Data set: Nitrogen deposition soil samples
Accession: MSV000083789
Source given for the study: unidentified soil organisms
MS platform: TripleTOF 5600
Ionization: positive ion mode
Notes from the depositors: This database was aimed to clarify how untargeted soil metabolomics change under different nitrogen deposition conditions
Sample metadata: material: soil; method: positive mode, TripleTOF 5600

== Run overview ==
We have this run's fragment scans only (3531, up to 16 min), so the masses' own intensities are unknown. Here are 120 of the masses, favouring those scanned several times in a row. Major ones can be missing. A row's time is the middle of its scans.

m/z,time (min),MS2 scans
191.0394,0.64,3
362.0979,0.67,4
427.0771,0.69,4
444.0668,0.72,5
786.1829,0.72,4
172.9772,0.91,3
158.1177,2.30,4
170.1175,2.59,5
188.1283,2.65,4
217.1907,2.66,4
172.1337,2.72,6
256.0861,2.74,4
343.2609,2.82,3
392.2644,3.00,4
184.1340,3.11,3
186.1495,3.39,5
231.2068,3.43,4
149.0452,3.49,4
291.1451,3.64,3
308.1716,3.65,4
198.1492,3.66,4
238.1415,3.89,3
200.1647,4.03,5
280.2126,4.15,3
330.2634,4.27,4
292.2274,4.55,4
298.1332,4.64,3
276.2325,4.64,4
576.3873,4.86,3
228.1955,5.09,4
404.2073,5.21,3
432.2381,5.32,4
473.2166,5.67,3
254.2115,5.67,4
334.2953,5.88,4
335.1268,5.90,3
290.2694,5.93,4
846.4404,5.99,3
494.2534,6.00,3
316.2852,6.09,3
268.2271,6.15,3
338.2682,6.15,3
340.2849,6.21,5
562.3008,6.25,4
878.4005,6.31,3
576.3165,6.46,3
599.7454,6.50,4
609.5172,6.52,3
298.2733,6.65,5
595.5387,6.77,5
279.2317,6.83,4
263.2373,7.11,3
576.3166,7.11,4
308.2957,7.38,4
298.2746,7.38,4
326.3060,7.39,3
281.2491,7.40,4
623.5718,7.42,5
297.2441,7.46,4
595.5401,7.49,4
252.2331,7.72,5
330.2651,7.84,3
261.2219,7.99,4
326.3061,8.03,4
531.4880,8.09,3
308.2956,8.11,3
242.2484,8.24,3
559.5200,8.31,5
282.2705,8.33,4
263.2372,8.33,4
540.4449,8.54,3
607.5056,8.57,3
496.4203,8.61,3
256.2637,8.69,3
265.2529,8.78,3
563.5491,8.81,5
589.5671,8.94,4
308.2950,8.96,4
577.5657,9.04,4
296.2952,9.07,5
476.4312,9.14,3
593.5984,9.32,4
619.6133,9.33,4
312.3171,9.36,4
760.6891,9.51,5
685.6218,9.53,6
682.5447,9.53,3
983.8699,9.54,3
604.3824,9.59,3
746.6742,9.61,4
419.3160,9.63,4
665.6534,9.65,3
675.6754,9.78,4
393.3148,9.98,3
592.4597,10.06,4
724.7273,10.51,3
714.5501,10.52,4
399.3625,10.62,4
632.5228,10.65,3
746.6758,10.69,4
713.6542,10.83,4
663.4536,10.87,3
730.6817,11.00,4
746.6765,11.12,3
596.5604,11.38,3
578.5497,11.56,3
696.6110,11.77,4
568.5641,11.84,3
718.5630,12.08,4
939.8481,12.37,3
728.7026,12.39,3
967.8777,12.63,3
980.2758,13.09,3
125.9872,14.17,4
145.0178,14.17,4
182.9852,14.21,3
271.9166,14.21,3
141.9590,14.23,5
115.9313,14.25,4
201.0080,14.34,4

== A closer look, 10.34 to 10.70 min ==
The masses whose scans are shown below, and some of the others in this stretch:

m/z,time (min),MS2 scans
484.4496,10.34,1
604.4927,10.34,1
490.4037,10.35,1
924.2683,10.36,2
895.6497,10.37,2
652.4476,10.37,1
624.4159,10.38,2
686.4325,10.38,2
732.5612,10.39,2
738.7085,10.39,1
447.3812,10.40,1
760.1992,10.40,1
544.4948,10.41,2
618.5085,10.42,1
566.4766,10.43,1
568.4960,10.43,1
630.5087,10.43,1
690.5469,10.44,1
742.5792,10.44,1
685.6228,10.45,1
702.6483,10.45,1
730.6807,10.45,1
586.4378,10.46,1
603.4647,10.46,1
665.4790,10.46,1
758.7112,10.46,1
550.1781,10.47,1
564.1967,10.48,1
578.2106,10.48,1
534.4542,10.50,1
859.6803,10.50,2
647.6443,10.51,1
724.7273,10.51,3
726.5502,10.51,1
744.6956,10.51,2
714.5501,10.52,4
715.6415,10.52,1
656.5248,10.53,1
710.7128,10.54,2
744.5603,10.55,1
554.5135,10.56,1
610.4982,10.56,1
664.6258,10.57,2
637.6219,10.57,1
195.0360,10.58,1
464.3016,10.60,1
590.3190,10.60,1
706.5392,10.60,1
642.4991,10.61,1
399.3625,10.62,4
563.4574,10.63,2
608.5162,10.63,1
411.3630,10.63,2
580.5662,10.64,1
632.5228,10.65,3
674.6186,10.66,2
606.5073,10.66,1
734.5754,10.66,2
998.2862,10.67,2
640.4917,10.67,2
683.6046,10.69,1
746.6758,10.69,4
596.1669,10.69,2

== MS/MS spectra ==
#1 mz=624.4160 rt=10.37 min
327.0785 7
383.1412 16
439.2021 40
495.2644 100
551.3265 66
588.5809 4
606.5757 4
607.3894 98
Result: Best ion formula, uncertain: C38H59NO4P+.
Peak formulas, by exact mass: 607.3894 = C38H56O4P+ | 551.3265 = C34H48O4P+ | 495.2644 = C30H40O4P+ | 439.2021 = C26H32O4P+ | 383.1412 = C22H24O4P+ | 327.0785 = C18H16O4P+
Structure candidates for C38H55O4P [M+NH4]+, most likely first: CC(C)(C)c1ccc(OP(=O)(Oc2ccc(C(C)(C)C)cc2C(C)(C)C)Oc2ccc(C(C)(C)C)cc2C(C)(C)C)cc1 (in silico) (15%) | something else (85%)

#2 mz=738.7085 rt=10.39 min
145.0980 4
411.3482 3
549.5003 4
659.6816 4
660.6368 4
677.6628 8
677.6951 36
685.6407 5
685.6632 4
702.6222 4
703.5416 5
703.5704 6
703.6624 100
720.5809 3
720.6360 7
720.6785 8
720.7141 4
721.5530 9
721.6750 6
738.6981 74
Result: Tentative formulas, best first: C50H92NO2+, score 0.14. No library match.

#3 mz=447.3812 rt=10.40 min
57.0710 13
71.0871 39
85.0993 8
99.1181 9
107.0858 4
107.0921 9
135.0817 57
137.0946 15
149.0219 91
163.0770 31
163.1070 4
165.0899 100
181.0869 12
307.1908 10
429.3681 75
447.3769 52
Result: By mass alone: 135.0817 C9H11O+, 99.1181 C7H15+, 57.0710 C4H9+. Tentative formulas, best first: C27H52NaO3+, score 0.21. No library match.

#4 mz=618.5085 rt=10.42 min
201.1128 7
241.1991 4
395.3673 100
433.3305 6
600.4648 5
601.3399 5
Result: Best ion formula, uncertain: C38H68NO5+. A better scan would help confirm this.
Peak formulas, by exact mass: 433.3305 = C27H45O4+ | 395.3673 = C29H47+ | 201.1128 = C10H17O4+

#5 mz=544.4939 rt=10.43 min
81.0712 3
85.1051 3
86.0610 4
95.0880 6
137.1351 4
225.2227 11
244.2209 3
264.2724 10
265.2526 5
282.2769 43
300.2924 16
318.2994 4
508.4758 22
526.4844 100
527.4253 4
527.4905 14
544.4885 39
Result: Tentatively the lipid Cer 32:0;O4 (C32H65NO5, [M+H]+).
Peak formulas, by exact mass: 544.4885 = C32H66NO5+ precursor | 526.4844 = C32H64NO4+ | 508.4758 = C32H62NO3+ | 318.2994 = C18H40NO3+ | 300.2924 = C18H38NO2+ | 265.2526 = C18H33O+ | 225.2227 = C15H29O+

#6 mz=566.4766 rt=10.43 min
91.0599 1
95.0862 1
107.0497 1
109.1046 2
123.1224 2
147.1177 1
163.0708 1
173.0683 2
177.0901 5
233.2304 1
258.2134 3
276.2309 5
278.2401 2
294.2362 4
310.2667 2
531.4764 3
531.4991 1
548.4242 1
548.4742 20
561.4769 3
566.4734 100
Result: Comes out with scan 5, and together they fit one molecule, C32H65NO5, as [M+H]+ there and [M+Na]+ here. The ion is then C32H65NNaO5+.

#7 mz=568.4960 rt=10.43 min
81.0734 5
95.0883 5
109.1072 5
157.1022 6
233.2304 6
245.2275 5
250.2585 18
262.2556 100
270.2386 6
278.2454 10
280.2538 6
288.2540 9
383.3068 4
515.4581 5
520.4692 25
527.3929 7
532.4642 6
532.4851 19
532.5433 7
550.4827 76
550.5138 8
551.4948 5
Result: Ion C34H66NO5+, likely [M+H]+ of C34H65NO5; structure open. A better scan would help confirm this.
Peak formulas, by exact mass: 550.4827 = C34H64NO4+ | 288.2540 = C16H34NO3+ | 262.2556 = C18H32N+ | 245.2275 = C18H29+ | 157.1022 = C12H13+

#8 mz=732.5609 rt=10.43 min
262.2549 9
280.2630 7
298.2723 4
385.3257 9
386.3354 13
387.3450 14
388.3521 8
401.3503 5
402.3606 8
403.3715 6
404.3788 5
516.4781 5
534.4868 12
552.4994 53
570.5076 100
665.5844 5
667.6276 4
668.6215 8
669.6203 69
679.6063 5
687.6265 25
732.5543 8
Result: Ion C40H78NO10+, likely [M+H]+ of C40H77NO10; structure open. Class: Sphingolipids.
Peak formulas, by exact mass: 570.5076 = C34H68NO5+ | 552.4994 = C34H66NO4+ | 534.4868 = C34H64NO3+ | 402.3606 = C23H48NO4+ | 387.3450 = C23H47O4+ | 280.2630 = C18H34NO+ | 262.2549 = C18H32N+

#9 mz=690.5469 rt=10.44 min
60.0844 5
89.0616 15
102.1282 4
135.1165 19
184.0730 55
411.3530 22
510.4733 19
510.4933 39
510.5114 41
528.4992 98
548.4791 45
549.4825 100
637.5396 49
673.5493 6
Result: Level 3: PC O-30:1 | C38H76NO7P | [M+H]+.
Peak formulas, by exact mass: 548.4791 = C31H67NO4P+ | 528.4992 = C32H66NO4+ | 184.0730 = C5H15NO4P+ | 135.1165 = C10H15+ | 102.1282 = C6H16N+

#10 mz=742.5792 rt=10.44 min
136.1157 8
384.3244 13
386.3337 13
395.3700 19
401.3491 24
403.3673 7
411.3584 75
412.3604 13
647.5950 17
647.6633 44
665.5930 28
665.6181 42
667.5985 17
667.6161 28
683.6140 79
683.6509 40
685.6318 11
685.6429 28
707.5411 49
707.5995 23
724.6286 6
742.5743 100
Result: Best ion formula, uncertain: C50H72N5+. Another ion of the same compound would help confirm this.

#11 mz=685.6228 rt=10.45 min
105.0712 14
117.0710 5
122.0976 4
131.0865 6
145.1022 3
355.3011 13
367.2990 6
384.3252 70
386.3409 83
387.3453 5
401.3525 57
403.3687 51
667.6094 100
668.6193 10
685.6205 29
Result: Ion C44H81N2O3+, likely [M+H]+ of C44H80N2O3; structure open. Class: Fatty Acyls.
Peak formulas, by exact mass: 685.6205 = C44H81N2O3+ precursor | 668.6193 = C44H80N2O2+• | 403.3687 = C26H47N2O+ | 401.3525 = C26H45N2O+ | 386.3409 = C26H44NO+ | 384.3252 = C26H42NO+ | 355.3011 = C25H39O+ | 131.0865 = C10H11+ | 117.0710 = C9H9+ | 105.0712 = C8H9+
Structure candidates for C44H80N2O3 [M+H]+, most likely first: CCCCCCCCCCCCCCCCCC(=O)NCc1cccc(CNC(=O)CCCCCCCCCCC(O)CCCCCC)c1 (16%) | CCCCCCCCCCCCCCCCCC(=O)NCc1cccc(CNC(=O)CCCCCCCCCCCCCCCCCO)c1 (in silico) (3%) | something else (81%)

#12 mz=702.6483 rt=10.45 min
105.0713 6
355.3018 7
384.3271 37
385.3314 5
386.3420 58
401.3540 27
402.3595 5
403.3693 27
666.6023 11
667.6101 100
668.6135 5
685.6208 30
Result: Elutes with scan 11, and the two masses fit one molecule, C44H80N2O3, as [M+H]+ there and [M+NH4]+ here. So this ion is probably C44H84N3O3+.
Peak formulas, by exact mass: 685.6208 = C44H81N2O3+ | 667.6101 = C44H79N2O2+ | 666.6023 = C44H78N2O2+• | 403.3693 = C26H47N2O+ | 401.3540 = C26H45N2O+ | 386.3420 = C26H44NO+ | 384.3271 = C26H42NO+ | 355.3018 = C25H39O+ | 105.0713 = C8H9+

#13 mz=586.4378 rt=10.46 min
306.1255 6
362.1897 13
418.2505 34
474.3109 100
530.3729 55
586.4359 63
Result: Ion C36H61NO3P+, likely [M+H]+ of C36H60NO3P; structure open. Class: Benzene and substituted derivatives.
Peak formulas, by exact mass: 586.4359 = C36H61NO3P+ precursor | 530.3729 = C32H53NO3P+ | 474.3109 = C28H45NO3P+ | 418.2505 = C24H37NO3P+ | 362.1897 = C20H29NO3P+ | 306.1255 = C16H21NO3P+
Structure candidates for C36H60NO3P [M+H]+, most likely first: CCCCN(CCCC)P(=O)(Oc1ccc(C(C)(C)C)cc1C(C)(C)C)Oc1ccc(C(C)(C)C)cc1C(C)(C)C (in silico) (11%) | CC(C)(C)c1cc(C(C)(C)C)c(OP(N)(=O)Oc2c(C(C)(C)C)cc(C(C)(C)C)cc2C(C)(C)C)c(C(C)(C)C)c1 (in silico) (3%) | something else (86%)

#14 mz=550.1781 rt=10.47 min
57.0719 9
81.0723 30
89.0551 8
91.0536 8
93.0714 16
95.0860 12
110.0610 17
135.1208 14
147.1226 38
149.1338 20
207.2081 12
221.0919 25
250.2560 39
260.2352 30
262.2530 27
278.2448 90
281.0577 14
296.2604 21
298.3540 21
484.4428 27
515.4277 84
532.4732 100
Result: By mass alone: 149.1338 C11H17+, 110.0610 C6H8NO+, 95.0860 C7H11+. No confident formula. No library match.

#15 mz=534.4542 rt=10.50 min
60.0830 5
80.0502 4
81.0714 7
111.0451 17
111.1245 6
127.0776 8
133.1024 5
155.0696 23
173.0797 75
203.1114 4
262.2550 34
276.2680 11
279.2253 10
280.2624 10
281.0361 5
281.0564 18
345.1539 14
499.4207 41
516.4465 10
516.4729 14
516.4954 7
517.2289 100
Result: Neutral losses: H2O to 516.4465, H2O + NH3 to 499.4207. By mass alone: 133.1024 C10H13+, 111.0451 C6H7O2+, 81.0714 C6H9+. No confident formula. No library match.

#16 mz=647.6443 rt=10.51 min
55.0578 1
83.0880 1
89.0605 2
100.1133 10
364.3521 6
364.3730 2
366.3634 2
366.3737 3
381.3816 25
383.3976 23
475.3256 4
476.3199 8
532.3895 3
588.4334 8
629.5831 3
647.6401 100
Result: By mass alone: 100.1133 C6H14N+, 89.0605 C4H9O2+. No confident formula. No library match.

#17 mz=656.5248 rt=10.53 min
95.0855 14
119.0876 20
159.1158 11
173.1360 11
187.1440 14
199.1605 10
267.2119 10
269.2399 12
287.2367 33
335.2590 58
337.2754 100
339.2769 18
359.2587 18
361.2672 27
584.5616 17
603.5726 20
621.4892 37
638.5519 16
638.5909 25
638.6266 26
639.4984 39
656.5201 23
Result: [M+NH4]+ of DG 38:7, C41H66O5 (rule-based lipid annotation). Only the total of carbons and double bonds is known.
Peak formulas, by exact mass: 656.5201 = C41H70NO5+ precursor | 639.4984 = C41H67O5+ | 621.4892 = C41H65O4+ | 359.2587 = C23H35O3+ | 337.2754 = C21H37O3+ | 335.2590 = C21H35O3+ | 287.2367 = C20H31O+ | 267.2119 = C20H27+ | 95.0855 = C7H11+

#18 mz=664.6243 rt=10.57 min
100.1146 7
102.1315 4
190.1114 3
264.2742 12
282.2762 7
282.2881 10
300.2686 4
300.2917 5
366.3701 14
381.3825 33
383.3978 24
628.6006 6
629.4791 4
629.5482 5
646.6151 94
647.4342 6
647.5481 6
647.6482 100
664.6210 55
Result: Best ion formula, uncertain: C42H82NO4+.

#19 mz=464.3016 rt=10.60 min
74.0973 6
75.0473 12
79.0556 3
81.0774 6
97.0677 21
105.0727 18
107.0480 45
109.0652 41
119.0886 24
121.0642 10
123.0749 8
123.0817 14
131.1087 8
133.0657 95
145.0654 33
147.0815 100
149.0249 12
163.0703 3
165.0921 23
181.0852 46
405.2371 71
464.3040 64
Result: The ion is C26H42NO6+.
Peak formulas, by exact mass: 464.3040 = C26H42NO6+ precursor | 181.0852 = C10H13O3+ | 165.0921 = C10H13O2+ | 149.0249 = C8H5O3+ | 147.0815 = C10H11O+ | 145.0654 = C10H9O+ | 133.0657 = C9H9O+ | 123.0817 = C8H11O+ | 121.0642 = C8H9O+ | 109.0652 = C7H9O+

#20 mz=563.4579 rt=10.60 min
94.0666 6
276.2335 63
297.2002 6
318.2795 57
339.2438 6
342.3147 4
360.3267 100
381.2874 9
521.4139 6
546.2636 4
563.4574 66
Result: Ion C37H59N2O2+, likely [M+H]+ of C37H58N2O2; structure open. Class: Benzene and substituted derivatives.
Peak formulas, by exact mass: 563.4574 = C37H59N2O2+ precursor | 521.4139 = C34H53N2O2+ | 360.3267 = C24H42NO+ | 339.2438 = C22H31N2O+ | 318.2795 = C21H36NO+ | 276.2335 = C18H30NO+ | 94.0666 = C6H8N+
Structure candidates for C37H58N2O2 [M+H]+, most likely first: CCCCCCCCCCCC(=O)N(C(=O)Nc1c(C(C)C)cccc1C(C)C)c1c(C(C)C)cccc1C(C)C (in silico) (15%) | something else (85%)

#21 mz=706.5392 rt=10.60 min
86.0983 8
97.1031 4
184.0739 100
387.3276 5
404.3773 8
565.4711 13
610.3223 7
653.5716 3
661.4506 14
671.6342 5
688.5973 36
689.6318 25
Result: Fragments are those of a phosphatidylcholine. Mass fits PC 30:0, C38H76NO8P, as [M+H]+.
Peak formulas, by exact mass: 404.3773 = C23H50NO4+ | 387.3276 = C26H43O2+ | 184.0739 = C5H15NO4P+

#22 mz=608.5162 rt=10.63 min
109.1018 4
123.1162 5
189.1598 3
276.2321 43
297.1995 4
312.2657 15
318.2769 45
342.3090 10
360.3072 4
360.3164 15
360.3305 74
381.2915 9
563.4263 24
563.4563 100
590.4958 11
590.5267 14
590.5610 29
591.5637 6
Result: Best ion formula, uncertain: C37H68NO5+. The selected precursor is its M+2 isotope peak.

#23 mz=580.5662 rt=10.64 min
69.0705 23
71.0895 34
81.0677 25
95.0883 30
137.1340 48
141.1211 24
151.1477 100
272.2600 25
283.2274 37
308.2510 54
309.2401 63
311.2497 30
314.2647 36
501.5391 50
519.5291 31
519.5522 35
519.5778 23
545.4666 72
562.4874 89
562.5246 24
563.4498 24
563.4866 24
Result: Best ion formula, uncertain: C37H74NO3+.

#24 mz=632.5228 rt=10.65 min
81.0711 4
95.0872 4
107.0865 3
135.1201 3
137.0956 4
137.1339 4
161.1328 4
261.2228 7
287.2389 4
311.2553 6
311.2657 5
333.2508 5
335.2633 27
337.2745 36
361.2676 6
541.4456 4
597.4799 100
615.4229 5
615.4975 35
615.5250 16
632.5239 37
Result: The ion is C39H70NO5+. Class: Glycerolipids.
Peak formulas, by exact mass: 632.5239 = C39H70NO5+ precursor | 615.5250 = C39H69NO4+• | 615.4975 = C39H67O5+ | 337.2745 = C21H37O3+ | 335.2633 = C24H33N+• | 261.2228 = C18H29O+

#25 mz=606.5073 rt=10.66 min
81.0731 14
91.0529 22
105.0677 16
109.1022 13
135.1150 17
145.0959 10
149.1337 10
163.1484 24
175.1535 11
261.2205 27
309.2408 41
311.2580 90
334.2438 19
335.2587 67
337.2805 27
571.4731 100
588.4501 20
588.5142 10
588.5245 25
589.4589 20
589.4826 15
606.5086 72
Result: DG 34:4, C37H64O5, [M+NH4]+; diacylglycerol by its class-specific fragments.
Peak formulas, by exact mass: 606.5086 = C37H68NO5+ precursor | 589.4826 = C37H65O5+ | 571.4731 = C37H63O4+ | 335.2587 = C21H35O3+ | 311.2580 = C19H35O3+ | 309.2408 = C19H33O3+ | 261.2205 = C18H29O+ | 163.1484 = C12H19+ | 149.1337 = C11H17+ | 109.1022 = C8H13+

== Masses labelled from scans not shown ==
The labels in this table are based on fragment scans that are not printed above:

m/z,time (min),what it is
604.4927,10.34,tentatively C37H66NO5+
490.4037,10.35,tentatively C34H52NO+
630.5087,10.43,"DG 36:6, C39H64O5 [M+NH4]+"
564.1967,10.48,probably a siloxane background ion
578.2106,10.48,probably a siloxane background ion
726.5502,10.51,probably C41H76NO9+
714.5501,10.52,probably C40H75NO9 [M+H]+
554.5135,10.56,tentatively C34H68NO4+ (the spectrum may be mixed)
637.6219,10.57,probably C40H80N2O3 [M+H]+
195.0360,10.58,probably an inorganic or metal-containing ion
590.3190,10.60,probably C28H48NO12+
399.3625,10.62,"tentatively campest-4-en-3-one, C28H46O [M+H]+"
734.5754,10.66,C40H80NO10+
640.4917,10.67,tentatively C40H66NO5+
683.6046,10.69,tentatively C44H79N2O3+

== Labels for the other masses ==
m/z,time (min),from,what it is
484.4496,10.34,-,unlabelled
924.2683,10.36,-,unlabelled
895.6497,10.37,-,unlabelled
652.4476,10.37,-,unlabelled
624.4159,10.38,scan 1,tentatively C38H59NO4P+
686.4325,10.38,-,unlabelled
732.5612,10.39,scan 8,probably C40H77NO10 [M+H]+
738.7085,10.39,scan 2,unlabelled
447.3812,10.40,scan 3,unlabelled
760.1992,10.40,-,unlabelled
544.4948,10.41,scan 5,"tentatively Cer 32:0;O4, C32H65NO5 [M+H]+"
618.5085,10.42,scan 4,tentatively C38H68NO5+
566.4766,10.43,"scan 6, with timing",probably [M+Na]+ of the molecule that gives 544.4948 (tentatively Cer 32:0;O4)
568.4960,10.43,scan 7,probably C34H65NO5 [M+H]+
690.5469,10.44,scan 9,"PC O-30:1, C38H76NO7P [M+H]+"
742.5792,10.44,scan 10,tentatively C50H72N5+
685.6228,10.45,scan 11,probably C44H80N2O3 [M+H]+
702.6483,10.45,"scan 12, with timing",probably [M+NH4]+ of the molecule that gives 685.6228 (C44H80N2O3)
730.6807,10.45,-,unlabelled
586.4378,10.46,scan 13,probably C36H60NO3P [M+H]+
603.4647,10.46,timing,probably [M+NH4]+ of the molecule that gives 586.4378 (C36H60NO3P)
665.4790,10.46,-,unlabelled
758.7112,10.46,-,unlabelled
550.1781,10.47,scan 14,unlabelled
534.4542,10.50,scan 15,unlabelled
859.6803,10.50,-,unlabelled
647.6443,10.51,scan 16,unlabelled
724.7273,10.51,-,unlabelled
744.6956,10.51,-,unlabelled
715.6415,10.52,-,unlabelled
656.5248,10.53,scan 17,"DG 38:7, C41H66O5 [M+NH4]+"
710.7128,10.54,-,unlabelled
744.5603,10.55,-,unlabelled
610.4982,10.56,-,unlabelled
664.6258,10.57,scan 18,tentatively C42H82NO4+
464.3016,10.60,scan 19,C26H42NO6+
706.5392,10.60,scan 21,"PC 30:0, C38H76NO8P [M+H]+"
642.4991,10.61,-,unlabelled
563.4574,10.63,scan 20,probably C37H58N2O2 [M+H]+
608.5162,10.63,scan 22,perhaps an isotope peak of C37H68NO5+
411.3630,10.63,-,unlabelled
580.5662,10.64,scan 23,tentatively C37H74NO3+
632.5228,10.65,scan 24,C39H70NO5+
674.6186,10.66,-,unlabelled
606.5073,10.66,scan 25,"DG 34:4, C37H64O5 [M+NH4]+"
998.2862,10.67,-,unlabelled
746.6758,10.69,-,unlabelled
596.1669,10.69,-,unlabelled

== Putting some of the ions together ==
- At 10.41 min, 2 masses probably come from one molecule, tentatively Cer 32:0;O4 (C32H65NO5): 544.4948 [M+H]+ and 566.4766 [M+Na]+.
- At 10.45 min, 2 masses probably come from one molecule, C44H80N2O3: 685.6228 [M+H]+ and 702.6483 [M+NH4]+.
- At 10.46 min, 2 masses probably come from one molecule, C36H60NO3P: 586.4378 [M+H]+ and 603.4647 [M+NH4]+.